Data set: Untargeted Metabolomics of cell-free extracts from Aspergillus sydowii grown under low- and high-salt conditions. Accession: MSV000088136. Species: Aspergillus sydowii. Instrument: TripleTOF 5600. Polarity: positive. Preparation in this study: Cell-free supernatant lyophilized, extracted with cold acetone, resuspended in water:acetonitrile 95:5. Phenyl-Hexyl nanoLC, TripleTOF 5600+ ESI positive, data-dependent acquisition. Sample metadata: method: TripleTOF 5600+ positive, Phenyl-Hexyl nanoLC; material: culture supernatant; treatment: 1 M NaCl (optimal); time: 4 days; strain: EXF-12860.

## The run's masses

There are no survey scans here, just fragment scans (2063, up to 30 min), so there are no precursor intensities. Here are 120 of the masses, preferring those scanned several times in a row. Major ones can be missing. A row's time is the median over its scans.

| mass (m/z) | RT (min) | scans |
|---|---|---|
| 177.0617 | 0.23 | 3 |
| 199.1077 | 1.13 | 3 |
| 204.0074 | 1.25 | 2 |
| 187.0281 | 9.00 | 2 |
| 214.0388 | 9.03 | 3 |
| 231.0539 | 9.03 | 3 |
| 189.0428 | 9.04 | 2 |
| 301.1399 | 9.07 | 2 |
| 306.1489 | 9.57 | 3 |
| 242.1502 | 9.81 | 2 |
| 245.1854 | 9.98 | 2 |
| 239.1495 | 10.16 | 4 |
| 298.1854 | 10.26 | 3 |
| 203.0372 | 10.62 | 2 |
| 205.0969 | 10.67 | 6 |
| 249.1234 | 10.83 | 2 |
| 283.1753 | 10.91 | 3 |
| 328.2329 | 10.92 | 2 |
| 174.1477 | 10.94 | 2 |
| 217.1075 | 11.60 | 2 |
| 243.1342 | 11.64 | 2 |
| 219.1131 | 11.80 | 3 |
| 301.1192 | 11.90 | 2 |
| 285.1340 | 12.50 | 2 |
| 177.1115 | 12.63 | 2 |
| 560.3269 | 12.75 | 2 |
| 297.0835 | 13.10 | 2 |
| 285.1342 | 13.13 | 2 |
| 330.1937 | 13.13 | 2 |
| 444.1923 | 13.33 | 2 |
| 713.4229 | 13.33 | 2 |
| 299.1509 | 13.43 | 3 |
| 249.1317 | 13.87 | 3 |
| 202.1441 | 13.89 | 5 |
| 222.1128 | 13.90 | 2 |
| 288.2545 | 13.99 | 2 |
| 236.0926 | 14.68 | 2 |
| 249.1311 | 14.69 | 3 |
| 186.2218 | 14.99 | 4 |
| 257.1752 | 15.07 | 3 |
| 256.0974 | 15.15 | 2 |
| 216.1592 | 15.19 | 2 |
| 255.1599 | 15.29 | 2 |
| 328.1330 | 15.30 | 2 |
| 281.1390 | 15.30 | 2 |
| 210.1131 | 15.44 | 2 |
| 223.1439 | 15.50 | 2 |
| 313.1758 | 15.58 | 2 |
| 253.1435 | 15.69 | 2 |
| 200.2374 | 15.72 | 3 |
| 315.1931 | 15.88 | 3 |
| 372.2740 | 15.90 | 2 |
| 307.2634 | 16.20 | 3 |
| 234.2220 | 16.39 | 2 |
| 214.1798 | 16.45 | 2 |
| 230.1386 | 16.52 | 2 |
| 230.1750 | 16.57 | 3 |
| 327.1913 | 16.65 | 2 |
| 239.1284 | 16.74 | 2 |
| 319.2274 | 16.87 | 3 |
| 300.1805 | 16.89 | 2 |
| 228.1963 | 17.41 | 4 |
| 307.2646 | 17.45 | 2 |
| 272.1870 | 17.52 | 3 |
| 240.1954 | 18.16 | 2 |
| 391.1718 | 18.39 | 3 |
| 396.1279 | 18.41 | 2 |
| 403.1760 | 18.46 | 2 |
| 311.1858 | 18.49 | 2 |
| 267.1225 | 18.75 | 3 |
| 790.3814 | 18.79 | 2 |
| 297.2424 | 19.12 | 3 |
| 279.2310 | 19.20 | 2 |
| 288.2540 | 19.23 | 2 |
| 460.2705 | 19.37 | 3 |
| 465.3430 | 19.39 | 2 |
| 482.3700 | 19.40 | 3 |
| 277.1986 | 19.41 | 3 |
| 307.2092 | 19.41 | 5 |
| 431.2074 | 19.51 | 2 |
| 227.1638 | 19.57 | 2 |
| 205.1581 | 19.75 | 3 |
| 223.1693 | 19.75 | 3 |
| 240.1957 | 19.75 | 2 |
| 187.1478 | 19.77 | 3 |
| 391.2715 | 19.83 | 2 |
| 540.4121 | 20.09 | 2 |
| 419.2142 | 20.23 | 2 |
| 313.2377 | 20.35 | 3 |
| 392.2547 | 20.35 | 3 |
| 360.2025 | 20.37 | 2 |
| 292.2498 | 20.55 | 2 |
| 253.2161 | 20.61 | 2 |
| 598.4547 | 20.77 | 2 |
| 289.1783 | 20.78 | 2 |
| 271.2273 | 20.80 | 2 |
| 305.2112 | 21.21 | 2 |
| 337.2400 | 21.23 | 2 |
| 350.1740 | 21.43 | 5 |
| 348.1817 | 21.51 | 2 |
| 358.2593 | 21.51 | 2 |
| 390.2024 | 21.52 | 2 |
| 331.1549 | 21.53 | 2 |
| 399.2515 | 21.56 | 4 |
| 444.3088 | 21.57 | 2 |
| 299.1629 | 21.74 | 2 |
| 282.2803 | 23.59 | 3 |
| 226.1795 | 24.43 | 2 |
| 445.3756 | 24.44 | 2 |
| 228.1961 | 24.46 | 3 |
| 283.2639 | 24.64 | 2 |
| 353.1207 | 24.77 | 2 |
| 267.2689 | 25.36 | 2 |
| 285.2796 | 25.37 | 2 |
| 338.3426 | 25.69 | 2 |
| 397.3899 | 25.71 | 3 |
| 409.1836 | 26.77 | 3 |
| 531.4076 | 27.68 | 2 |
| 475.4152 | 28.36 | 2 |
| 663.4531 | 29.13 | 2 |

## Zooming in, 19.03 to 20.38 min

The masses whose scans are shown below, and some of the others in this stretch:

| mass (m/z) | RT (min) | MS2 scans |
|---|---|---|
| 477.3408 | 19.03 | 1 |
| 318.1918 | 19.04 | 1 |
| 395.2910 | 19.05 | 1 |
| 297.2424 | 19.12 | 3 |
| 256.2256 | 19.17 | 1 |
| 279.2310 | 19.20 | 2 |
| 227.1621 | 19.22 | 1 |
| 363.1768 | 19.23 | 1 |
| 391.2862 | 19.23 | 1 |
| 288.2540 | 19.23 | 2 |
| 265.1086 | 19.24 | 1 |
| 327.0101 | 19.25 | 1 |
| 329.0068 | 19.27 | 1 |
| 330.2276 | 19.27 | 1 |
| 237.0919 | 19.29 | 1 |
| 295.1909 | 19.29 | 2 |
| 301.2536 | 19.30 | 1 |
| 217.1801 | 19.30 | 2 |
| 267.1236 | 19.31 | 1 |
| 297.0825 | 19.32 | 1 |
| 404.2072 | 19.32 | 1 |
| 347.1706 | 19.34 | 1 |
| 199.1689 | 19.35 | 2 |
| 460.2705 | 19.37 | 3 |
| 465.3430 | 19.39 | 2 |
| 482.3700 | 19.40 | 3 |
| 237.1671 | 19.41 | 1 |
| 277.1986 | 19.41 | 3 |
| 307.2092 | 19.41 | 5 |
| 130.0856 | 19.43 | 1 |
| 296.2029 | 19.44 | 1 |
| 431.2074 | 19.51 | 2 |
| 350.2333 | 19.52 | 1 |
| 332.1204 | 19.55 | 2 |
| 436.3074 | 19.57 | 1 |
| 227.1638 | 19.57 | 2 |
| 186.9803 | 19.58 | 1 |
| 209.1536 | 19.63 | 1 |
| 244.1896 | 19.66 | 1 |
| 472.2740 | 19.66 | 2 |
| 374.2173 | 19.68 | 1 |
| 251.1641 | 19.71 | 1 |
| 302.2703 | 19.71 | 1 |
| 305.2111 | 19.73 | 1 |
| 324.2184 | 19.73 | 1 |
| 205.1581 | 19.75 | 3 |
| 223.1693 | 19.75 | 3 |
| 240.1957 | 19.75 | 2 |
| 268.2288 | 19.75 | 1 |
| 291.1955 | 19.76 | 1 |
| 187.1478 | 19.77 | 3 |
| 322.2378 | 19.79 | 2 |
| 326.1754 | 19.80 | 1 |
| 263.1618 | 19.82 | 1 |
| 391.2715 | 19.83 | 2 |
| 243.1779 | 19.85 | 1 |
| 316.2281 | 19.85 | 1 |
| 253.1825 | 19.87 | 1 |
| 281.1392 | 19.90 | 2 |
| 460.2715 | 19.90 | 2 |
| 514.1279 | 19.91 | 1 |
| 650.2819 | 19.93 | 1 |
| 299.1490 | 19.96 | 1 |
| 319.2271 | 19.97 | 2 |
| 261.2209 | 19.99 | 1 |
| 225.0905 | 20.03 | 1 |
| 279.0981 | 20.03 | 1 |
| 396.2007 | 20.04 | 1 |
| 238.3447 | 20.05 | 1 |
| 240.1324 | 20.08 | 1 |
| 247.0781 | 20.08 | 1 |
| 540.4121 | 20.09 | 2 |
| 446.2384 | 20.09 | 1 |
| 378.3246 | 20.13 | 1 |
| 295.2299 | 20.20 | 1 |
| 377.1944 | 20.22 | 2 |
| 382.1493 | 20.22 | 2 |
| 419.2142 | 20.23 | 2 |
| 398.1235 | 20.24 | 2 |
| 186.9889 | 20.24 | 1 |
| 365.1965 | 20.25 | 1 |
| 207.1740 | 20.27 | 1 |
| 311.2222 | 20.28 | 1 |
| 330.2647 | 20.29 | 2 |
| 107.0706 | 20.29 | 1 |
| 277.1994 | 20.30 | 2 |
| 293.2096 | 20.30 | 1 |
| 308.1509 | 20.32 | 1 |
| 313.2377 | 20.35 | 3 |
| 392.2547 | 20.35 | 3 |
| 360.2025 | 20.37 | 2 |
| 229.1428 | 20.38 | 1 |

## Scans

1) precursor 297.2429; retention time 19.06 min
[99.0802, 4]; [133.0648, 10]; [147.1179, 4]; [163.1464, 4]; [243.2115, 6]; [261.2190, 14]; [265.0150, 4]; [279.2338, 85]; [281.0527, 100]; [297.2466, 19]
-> Composition C18H33O3+; not identified further.

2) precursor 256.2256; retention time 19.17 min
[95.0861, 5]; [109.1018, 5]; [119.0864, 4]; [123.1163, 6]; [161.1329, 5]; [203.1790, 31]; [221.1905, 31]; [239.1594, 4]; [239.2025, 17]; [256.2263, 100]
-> Composition C15H30NO2+; not identified further. (p = 0.99).
Fragment ions:
95.0861 C7H11+ (C8H19NO2 lost)
109.1018 C8H13+ (C7H17NO2 lost)
119.0864 C9H11+
123.1163 C9H15+ (C6H15NO2 lost)
161.1329 C12H17+
203.1790 C15H23+ (2 H2O + NH3 lost)
221.1905 C15H25O+ (H2O + NH3 lost)
239.2025 C15H27O2+ (NH3 lost)
256.2263 C15H30NO2+ (precursor)

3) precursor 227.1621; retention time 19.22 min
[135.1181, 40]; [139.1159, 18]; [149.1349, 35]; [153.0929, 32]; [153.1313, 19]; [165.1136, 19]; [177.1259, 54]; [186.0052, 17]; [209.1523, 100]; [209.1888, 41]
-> Neutral losses: H2O to 209.1523. No formula scored well. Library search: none.

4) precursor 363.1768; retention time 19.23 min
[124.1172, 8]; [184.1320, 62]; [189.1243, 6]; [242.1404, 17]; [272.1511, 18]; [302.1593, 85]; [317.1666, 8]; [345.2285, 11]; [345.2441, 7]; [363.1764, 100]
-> Candidate ion formulas, none certain: C15H27N2O8+, score 0.15. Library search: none.

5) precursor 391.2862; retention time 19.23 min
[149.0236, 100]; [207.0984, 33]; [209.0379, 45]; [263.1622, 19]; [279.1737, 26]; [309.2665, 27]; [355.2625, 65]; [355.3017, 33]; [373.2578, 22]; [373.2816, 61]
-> Composition C24H39O4+; not identified further.

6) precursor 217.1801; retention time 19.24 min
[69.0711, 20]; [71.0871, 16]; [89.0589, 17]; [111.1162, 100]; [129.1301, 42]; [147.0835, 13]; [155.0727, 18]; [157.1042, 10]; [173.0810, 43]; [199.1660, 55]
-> Ion C12H25O3+, likely [M+H]+ of C12H24O3; structure open.

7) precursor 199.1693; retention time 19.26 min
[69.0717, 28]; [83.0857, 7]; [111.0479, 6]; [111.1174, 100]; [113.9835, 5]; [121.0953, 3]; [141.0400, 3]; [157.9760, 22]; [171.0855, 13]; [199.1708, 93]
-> Composition C12H23O2+; not identified further. This scan alone may not settle the call. (p = 0.98).
Fragment ions:
83.0857 C6H11+ (C6H12O2 lost)
111.1174 C8H15+ (C4H8O2 lost)
199.1708 C12H23O2+ (precursor)

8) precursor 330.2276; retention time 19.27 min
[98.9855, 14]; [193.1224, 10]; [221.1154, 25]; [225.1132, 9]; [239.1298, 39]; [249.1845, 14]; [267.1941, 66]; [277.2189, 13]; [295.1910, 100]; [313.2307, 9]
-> Ion C17H32NO5+, likely [M+NH4]+ of C17H28O5; structure open. (p = 0.90).
Fragment ions:
249.1845 C16H25O2+
267.1941 C16H27O3+ (CH5NO2 lost)
295.1910 C17H27O4+ (H2O + NH3 lost)

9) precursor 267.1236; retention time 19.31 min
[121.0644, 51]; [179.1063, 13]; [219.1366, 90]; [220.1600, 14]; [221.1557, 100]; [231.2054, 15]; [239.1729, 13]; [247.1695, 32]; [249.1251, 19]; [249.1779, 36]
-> Ion formula probably C14H19O5+.

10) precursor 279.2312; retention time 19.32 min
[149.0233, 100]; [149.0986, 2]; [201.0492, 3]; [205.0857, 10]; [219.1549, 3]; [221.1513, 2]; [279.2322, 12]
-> Composition C18H31O2+; not identified further. This scan alone may not settle the call. Much of the strong signal is not assigned to this ion.

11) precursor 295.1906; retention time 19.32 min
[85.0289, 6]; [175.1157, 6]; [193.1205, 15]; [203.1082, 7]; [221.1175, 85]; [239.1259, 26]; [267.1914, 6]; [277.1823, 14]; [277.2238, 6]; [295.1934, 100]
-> Comes out with scan 8, and together they fit one molecule, C17H28O5, as [M+NH4]+ there and [M+H-H2O]+ here. So this ion is probably C17H27O4+.
Fragment ions:
85.0289 C4H5O2+
221.1175 C13H17O3+ (C4H10O lost)
277.1823 C17H25O3+ (H2O lost)
295.1934 C17H27O4+ (precursor)

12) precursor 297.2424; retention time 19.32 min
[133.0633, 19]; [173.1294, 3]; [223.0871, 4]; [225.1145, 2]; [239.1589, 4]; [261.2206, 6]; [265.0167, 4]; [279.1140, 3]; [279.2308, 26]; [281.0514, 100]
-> Ion formula probably C18H33O3+. This ion alone may not settle the call. Much of the strong signal is not assigned to this ion.

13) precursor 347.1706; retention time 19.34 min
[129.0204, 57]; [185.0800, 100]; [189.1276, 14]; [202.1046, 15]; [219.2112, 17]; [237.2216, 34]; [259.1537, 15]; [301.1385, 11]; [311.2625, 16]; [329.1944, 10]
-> Ion formula probably C16H27O8+.

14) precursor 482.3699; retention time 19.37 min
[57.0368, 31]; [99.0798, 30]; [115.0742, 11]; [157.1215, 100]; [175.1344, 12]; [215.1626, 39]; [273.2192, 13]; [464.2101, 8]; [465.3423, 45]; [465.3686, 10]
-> Ion C24H52NO8+, likely [M+NH4]+ of C24H48O8; structure open. (p = 0.96). Likely class: Organooxygen compounds.
Chance of each structure for C24H48O8 [M+NH4]+:
C=CCOCC(C)OCC(C)OCC(C)OCC(C)OCC(C)OCC(C)OCC(C)O (in silico) (17%)
C=CCOC(C)COC(C)COC(C)COC(C)COC(C)COC(C)COC(C)CO (in silico) (3%)
something else (80%)
Fragment ions:
99.0798 C6H11O+
115.0742 C6H11O2+
157.1215 C9H17O2+
175.1344 C9H19O3+
465.3423 C24H49O8+ (NH3 lost)

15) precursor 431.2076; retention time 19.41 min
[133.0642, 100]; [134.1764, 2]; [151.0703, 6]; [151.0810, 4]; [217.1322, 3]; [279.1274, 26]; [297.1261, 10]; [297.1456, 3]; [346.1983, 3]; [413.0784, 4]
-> Composition C24H31O7+; not identified further. This ion alone may not settle the call. (p = 0.92).
Fragment ions:
133.0642 C9H9O+
297.1261 C22H17O+

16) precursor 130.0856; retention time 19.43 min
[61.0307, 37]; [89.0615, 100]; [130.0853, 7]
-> Ion formula probably C6H12NO2+. This scan alone may not settle the call. Much of the strong signal is not assigned to this ion.

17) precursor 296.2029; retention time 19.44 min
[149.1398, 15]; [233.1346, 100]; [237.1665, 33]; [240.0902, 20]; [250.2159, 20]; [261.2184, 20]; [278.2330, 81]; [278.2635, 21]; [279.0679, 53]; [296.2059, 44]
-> By mass alone: 149.1398 C5H17N4O+. No formula scored well. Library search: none.

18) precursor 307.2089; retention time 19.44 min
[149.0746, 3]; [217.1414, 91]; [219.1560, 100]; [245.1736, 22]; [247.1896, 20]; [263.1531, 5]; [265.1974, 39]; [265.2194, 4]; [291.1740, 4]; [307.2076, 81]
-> Neutral losses: C2H2O to 265.1974, C2H4O2 to 247.1896. No formula scored well. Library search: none.

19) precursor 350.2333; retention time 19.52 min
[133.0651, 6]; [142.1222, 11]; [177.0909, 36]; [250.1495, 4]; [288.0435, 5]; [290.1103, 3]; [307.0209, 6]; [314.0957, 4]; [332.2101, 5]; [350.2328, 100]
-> Ion C20H32NO4+, likely [M+H]+ of C20H31NO4; structure open. (p = 0.90).
Fragment ions:
133.0651 C9H9O+
142.1222 C8H16NO+
177.0909 C11H13O2+ (C9H19NO2 lost)
350.2328 C20H32NO4+ (precursor)

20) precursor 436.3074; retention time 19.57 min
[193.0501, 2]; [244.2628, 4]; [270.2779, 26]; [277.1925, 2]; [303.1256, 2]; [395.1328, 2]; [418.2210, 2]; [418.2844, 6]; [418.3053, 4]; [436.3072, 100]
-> Candidate ion formulas, none certain: C25H42NO5+, score 0.36. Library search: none.

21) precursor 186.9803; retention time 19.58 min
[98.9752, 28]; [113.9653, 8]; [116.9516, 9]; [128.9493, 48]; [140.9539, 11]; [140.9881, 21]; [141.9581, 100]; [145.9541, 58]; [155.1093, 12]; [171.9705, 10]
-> Likely inorganic or metal-containing ion. (p = 0.80)

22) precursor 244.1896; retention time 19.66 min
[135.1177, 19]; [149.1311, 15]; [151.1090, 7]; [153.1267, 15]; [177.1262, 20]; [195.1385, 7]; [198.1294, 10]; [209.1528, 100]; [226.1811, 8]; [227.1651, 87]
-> [M+NH4]+ of C13H22O3, probably Methyl dihydrojasmonate, CCCCCC1C(=O)CCC1CC(=O)OC. (p = 0.71).
Chance of each structure for C13H22O3 [M+NH4]+:
Methyl dihydrojasmonate, CCCCCC1C(=O)CCC1CC(=O)OC (71%)
methyl 2-(3-oxo-1-pentylcyclopentyl)acetate, CCCCCC1(CC(=O)OC)CCC(=O)C1 (4%)
methyl 2-(5-tert-butyl-2-oxocyclohexyl)acetate, COC(=O)CC1CC(C(C)(C)C)CCC1=O (3%)
methyl (3S)-3-[(1S)-2-oxocyclopentyl]heptanoate, CCCCC(CC(=O)OC)C1CCCC1=O (3%)
something else (19%)
Fragment ions:
135.1177 C10H15+
153.1267 C10H17O+ from *C1CCC(=O)C1CCCCC
177.1262 C12H17O+
195.1385 C12H19O2+
209.1528 C13H21O2+ (H2O + NH3 lost)
226.1811 C13H24NO2+ (H2O lost)
227.1651 C13H23O3+ (NH3 lost)

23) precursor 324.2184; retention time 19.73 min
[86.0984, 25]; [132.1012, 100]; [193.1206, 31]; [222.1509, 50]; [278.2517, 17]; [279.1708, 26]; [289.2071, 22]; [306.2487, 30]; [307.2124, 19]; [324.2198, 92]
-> Tentatively JA-L-Ile, CCC=CCC1C(=O)CCC1CC(=O)NC(C(=O)O)C(C)CC or a related isomer (C18H29NO4, [M+H]+).

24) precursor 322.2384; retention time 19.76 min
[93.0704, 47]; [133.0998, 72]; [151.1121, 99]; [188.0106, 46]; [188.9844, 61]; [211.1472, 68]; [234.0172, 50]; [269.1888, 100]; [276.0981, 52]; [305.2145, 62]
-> Ion formula probably C19H32NO3+. This scan alone may not settle the call.

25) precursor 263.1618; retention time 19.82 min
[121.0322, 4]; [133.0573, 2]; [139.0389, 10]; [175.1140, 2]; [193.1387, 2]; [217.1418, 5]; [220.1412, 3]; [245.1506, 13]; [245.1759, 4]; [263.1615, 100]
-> Neutral losses: H2O to 245.1506. No formula scored well. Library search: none.

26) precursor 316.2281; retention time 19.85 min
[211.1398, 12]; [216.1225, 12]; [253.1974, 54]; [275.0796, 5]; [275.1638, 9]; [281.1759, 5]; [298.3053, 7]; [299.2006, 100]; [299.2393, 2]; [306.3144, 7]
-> Composition C20H30NO2+; not identified further. (p = 1.00).
Fragment ions:
253.1974 C19H25+ (CH5NO2 lost)
299.2006 C20H27O2+ (NH3 lost)

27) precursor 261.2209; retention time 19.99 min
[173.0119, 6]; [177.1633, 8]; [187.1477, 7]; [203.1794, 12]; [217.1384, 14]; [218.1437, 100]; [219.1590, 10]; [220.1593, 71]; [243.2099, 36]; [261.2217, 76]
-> Ion formula probably C18H29O+.

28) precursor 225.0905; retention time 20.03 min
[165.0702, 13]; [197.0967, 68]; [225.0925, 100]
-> Composition C15H13O2+; not identified further. (p = 1.00).
Chance of each structure for C15H14O3 [M+H-H2O]+:
methyl 2-hydroxy-2,2-diphenylacetate, COC(=O)C(O)(c1ccccc1)c1ccccc1 (49%)
something else (51%)
Fragment ions:
165.0702 C13H9+ (C2H4O2 lost)
197.0967 C14H13O+ (CO lost)
225.0925 C15H13O2+ (precursor)

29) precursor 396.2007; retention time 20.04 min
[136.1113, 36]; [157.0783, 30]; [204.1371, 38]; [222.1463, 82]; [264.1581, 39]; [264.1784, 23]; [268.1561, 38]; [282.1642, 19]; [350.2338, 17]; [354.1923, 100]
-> Neutral losses: C2H2O to 354.1923, C5H8O4 to 264.1581. No formula scored well. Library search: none.

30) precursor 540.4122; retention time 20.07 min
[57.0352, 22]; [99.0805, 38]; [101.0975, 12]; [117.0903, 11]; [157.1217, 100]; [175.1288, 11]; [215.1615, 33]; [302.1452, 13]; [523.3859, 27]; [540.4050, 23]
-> Ion C27H58NO9+, likely [M+NH4]+ of C27H54O9; structure open. (p = 0.97).
Chance of each structure for C27H54O9 [M+NH4]+:
C=CCOCC(C)OCC(C)OCC(C)OCC(C)OCC(C)OCC(C)OCC(C)OCC(C)O (in silico) (14%)
C=CCOC(C)COC(C)COC(C)COC(C)COC(C)COC(C)COC(C)COC(C)CO (in silico) (9%)
something else (77%)
Fragment ions:
99.0805 C6H11O+
101.0975 C6H13O+
117.0903 C6H13O2+
157.1217 C9H17O2+
302.1452 C10H24NO9+
523.3859 C27H55O9+ (NH3 lost)

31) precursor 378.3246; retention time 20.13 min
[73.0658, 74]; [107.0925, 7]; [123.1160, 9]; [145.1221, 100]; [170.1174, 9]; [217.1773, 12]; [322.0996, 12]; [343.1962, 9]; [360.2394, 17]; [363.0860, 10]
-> Ion C20H44NO5+, likely [M+NH4]+ of C20H40O5; structure open. This scan alone may not settle the call. (p = 0.72).
Chance of each structure:
1,6,11,16,21-pentaoxacyclopentacosane, C1CCOCCCCOCCCCOCCCCOCCCCOC1 as [M+NH4]+ (37%)
4-[4-[4-[4-(4-aminobutoxy)butoxy]butoxy]butoxy]butan-1-ol, NCCCCOCCCCOCCCCOCCCCOCCCCO as [M+H]+ (9%)
something else (54%)
Fragment ions:
73.0658 C4H9O+
123.1160 C9H15+
145.1221 C8H17O2+
170.1174 C9H16NO2+

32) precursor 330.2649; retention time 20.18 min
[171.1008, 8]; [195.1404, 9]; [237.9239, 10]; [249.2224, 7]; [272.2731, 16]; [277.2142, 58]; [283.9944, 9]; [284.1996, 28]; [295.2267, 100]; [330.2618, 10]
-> Composition C18H36NO4+; not identified further. (p = 0.93).
Fragment ions:
171.1008 C9H15O3+ (C9H21NO lost)
249.2224 C17H29O+
295.2267 C18H31O3+ (H2O + NH3 lost)
330.2618 C18H36NO4+ (precursor)

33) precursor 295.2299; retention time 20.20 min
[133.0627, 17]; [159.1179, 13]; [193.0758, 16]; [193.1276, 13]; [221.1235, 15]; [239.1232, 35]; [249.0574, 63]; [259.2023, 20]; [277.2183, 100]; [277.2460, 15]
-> Neutral losses: H2O to 277.2183. No formula scored well. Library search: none.

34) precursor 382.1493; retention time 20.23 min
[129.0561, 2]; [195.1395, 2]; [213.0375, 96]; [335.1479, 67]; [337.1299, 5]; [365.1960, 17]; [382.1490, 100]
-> Ion formula probably C16H25NNaO8+. (p = 0.64).
Fragment ions:
213.0375 C7H10NaO6+ (C9H15NO2 lost)
382.1490 C16H25NNaO8+ (precursor)

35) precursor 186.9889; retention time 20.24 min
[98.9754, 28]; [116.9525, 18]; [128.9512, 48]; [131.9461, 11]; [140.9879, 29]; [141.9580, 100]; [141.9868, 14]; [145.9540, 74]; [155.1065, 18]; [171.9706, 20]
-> Likely inorganic or metal-containing ion. (p = 0.80)

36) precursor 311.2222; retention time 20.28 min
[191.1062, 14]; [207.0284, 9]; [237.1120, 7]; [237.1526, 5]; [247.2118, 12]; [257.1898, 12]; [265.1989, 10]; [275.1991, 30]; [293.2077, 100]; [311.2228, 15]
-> Ion C18H31O4+, likely [M+H]+ of C18H30O4; structure open.

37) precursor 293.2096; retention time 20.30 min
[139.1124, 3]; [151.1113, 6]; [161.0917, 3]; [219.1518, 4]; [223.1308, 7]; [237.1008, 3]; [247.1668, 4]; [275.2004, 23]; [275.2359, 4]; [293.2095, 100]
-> Ion C18H29O3+, likely [M+H]+ of C18H28O3; structure open. This scan alone may not settle the call. (p = 0.77).
Fragment ions:
139.1124 C9H15O+ (C9H14O2 lost)
151.1113 C10H15O+ (C8H14O2 lost)
275.2004 C18H27O2+ (H2O lost)
293.2095 C18H29O3+ (precursor)

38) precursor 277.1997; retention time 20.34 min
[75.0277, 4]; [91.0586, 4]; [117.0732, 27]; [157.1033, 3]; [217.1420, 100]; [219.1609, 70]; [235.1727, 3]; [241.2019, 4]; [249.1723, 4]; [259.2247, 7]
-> Candidate ion formulas, none certain: C14H29O5+, score 0.38. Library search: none.

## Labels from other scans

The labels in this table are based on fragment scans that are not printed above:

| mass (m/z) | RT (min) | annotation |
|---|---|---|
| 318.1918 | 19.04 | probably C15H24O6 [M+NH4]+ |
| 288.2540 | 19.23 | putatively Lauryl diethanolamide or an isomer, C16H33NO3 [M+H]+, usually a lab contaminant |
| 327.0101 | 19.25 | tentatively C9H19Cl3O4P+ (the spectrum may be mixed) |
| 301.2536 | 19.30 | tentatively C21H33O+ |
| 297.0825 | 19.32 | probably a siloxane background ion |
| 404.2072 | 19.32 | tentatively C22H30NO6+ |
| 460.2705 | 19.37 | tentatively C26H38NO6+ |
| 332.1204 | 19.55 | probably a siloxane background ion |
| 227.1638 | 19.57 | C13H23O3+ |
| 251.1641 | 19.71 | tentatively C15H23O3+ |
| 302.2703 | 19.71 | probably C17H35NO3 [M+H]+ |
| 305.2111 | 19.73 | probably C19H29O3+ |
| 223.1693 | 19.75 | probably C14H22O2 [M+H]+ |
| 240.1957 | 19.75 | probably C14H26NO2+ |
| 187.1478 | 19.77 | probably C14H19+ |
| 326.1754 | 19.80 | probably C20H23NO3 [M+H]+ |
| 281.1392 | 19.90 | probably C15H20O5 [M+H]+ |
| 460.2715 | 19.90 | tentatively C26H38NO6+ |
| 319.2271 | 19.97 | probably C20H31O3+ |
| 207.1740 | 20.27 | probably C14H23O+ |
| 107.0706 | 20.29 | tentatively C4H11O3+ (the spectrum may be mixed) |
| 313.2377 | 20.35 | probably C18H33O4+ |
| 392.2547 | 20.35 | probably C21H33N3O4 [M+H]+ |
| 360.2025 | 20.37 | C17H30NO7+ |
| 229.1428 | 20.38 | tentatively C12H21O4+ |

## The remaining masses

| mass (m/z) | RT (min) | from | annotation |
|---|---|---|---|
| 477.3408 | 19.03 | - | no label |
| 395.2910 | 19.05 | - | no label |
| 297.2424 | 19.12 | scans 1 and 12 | probably C18H33O3+ |
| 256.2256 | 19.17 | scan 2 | C15H30NO2+ |
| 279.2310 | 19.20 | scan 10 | probably C18H31O2+ (the spectrum may be mixed) |
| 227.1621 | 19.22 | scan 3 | no label |
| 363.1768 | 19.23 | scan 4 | no label |
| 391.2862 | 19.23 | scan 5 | probably C24H39O4+ |
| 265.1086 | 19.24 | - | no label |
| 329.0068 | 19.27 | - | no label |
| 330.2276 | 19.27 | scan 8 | probably C17H28O5 [M+NH4]+ |
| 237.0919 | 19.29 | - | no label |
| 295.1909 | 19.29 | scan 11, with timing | probably [M+H-H2O]+ of the molecule that gives 330.2276 (C17H28O5) |
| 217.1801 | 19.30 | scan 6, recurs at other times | probably C12H24O3 [M+H]+ (perhaps background, or a peak's tail) |
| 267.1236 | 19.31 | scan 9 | tentatively C14H19O5+ |
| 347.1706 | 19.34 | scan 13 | tentatively C16H27O8+ |
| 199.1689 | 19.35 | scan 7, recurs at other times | probably C12H23O2+ (perhaps background, or a peak's tail) |
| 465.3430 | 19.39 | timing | probably [M+H]+ of the molecule that gives 482.3700 (C24H48O8) |
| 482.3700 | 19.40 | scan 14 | probably C24H48O8 [M+NH4]+ |
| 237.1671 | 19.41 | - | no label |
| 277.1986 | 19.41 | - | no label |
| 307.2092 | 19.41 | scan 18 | no label |
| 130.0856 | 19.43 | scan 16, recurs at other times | tentatively C6H12NO2+ (the spectrum may be mixed) (perhaps background, or a peak's tail) |
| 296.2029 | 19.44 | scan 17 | no label |
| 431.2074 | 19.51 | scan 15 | probably C24H31O7+ |
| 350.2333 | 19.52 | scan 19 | probably C20H31NO4 [M+H]+ |
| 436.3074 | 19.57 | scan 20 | no label |
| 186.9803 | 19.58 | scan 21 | probably an inorganic or metal-containing ion |
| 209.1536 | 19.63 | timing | probably [M+H-H2O]+ of the molecule that gives 244.1896 (likely Methyl dihydrojasmonate) |
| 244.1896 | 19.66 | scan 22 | likely Methyl dihydrojasmonate, C13H22O3 [M+NH4]+ |
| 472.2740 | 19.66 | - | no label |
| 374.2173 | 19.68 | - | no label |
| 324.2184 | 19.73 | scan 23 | tentatively JA-L-Ile or an isomer, C18H29NO4 [M+H]+ |
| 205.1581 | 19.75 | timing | probably [M+H-H2O]+ of the molecule that gives 223.1693 (C14H22O2) |
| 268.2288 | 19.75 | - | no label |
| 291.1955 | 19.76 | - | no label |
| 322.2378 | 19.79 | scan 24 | tentatively C19H32NO3+ |
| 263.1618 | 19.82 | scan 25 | no label |
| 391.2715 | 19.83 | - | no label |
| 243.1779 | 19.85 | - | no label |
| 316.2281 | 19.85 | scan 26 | C20H30NO2+ |
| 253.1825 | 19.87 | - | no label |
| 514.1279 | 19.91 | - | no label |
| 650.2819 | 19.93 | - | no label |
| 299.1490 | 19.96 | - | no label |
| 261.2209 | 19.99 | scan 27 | tentatively C18H29O+ |
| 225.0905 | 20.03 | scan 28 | C15H13O2+ |
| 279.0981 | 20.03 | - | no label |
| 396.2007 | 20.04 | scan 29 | no label |
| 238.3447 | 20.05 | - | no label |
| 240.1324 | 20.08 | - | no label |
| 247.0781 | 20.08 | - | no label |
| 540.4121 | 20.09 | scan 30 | probably C27H54O9 [M+NH4]+ |
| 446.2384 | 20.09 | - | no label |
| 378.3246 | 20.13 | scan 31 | probably C20H40O5 [M+NH4]+ |
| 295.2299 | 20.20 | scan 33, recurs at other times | no label (perhaps background, or a peak's tail) |
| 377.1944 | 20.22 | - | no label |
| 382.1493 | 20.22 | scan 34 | tentatively C16H25NNaO8+ |
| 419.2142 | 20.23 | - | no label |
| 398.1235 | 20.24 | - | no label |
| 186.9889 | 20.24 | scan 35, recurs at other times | probably an inorganic or metal-containing ion (perhaps background, or a peak's tail) |
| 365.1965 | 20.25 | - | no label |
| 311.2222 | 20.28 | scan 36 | probably C18H30O4 [M+H]+ |
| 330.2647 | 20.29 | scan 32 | C18H36NO4+ |
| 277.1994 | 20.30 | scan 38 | no label |
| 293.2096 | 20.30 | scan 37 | probably C18H28O3 [M+H]+ |
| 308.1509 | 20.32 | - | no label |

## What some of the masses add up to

- At 19.27 min, 2 masses probably come from one molecule, C17H28O5: 330.2276 [M+NH4]+ and 295.1909 [M+H-H2O]+.
- At 19.40 min, 2 masses probably come from one molecule, C24H48O8: 482.3700 [M+NH4]+ and 465.3430 [M+H]+.
- At 19.66 min, 2 masses probably come from one molecule, likely Methyl dihydrojasmonate (C13H22O3): 244.1896 [M+NH4]+ and 209.1536 [M+H-H2O]+.
- At 19.75 min, 2 masses probably come from one molecule, C14H22O2: 223.1693 [M+H]+ and 205.1581 [M+H-H2O]+.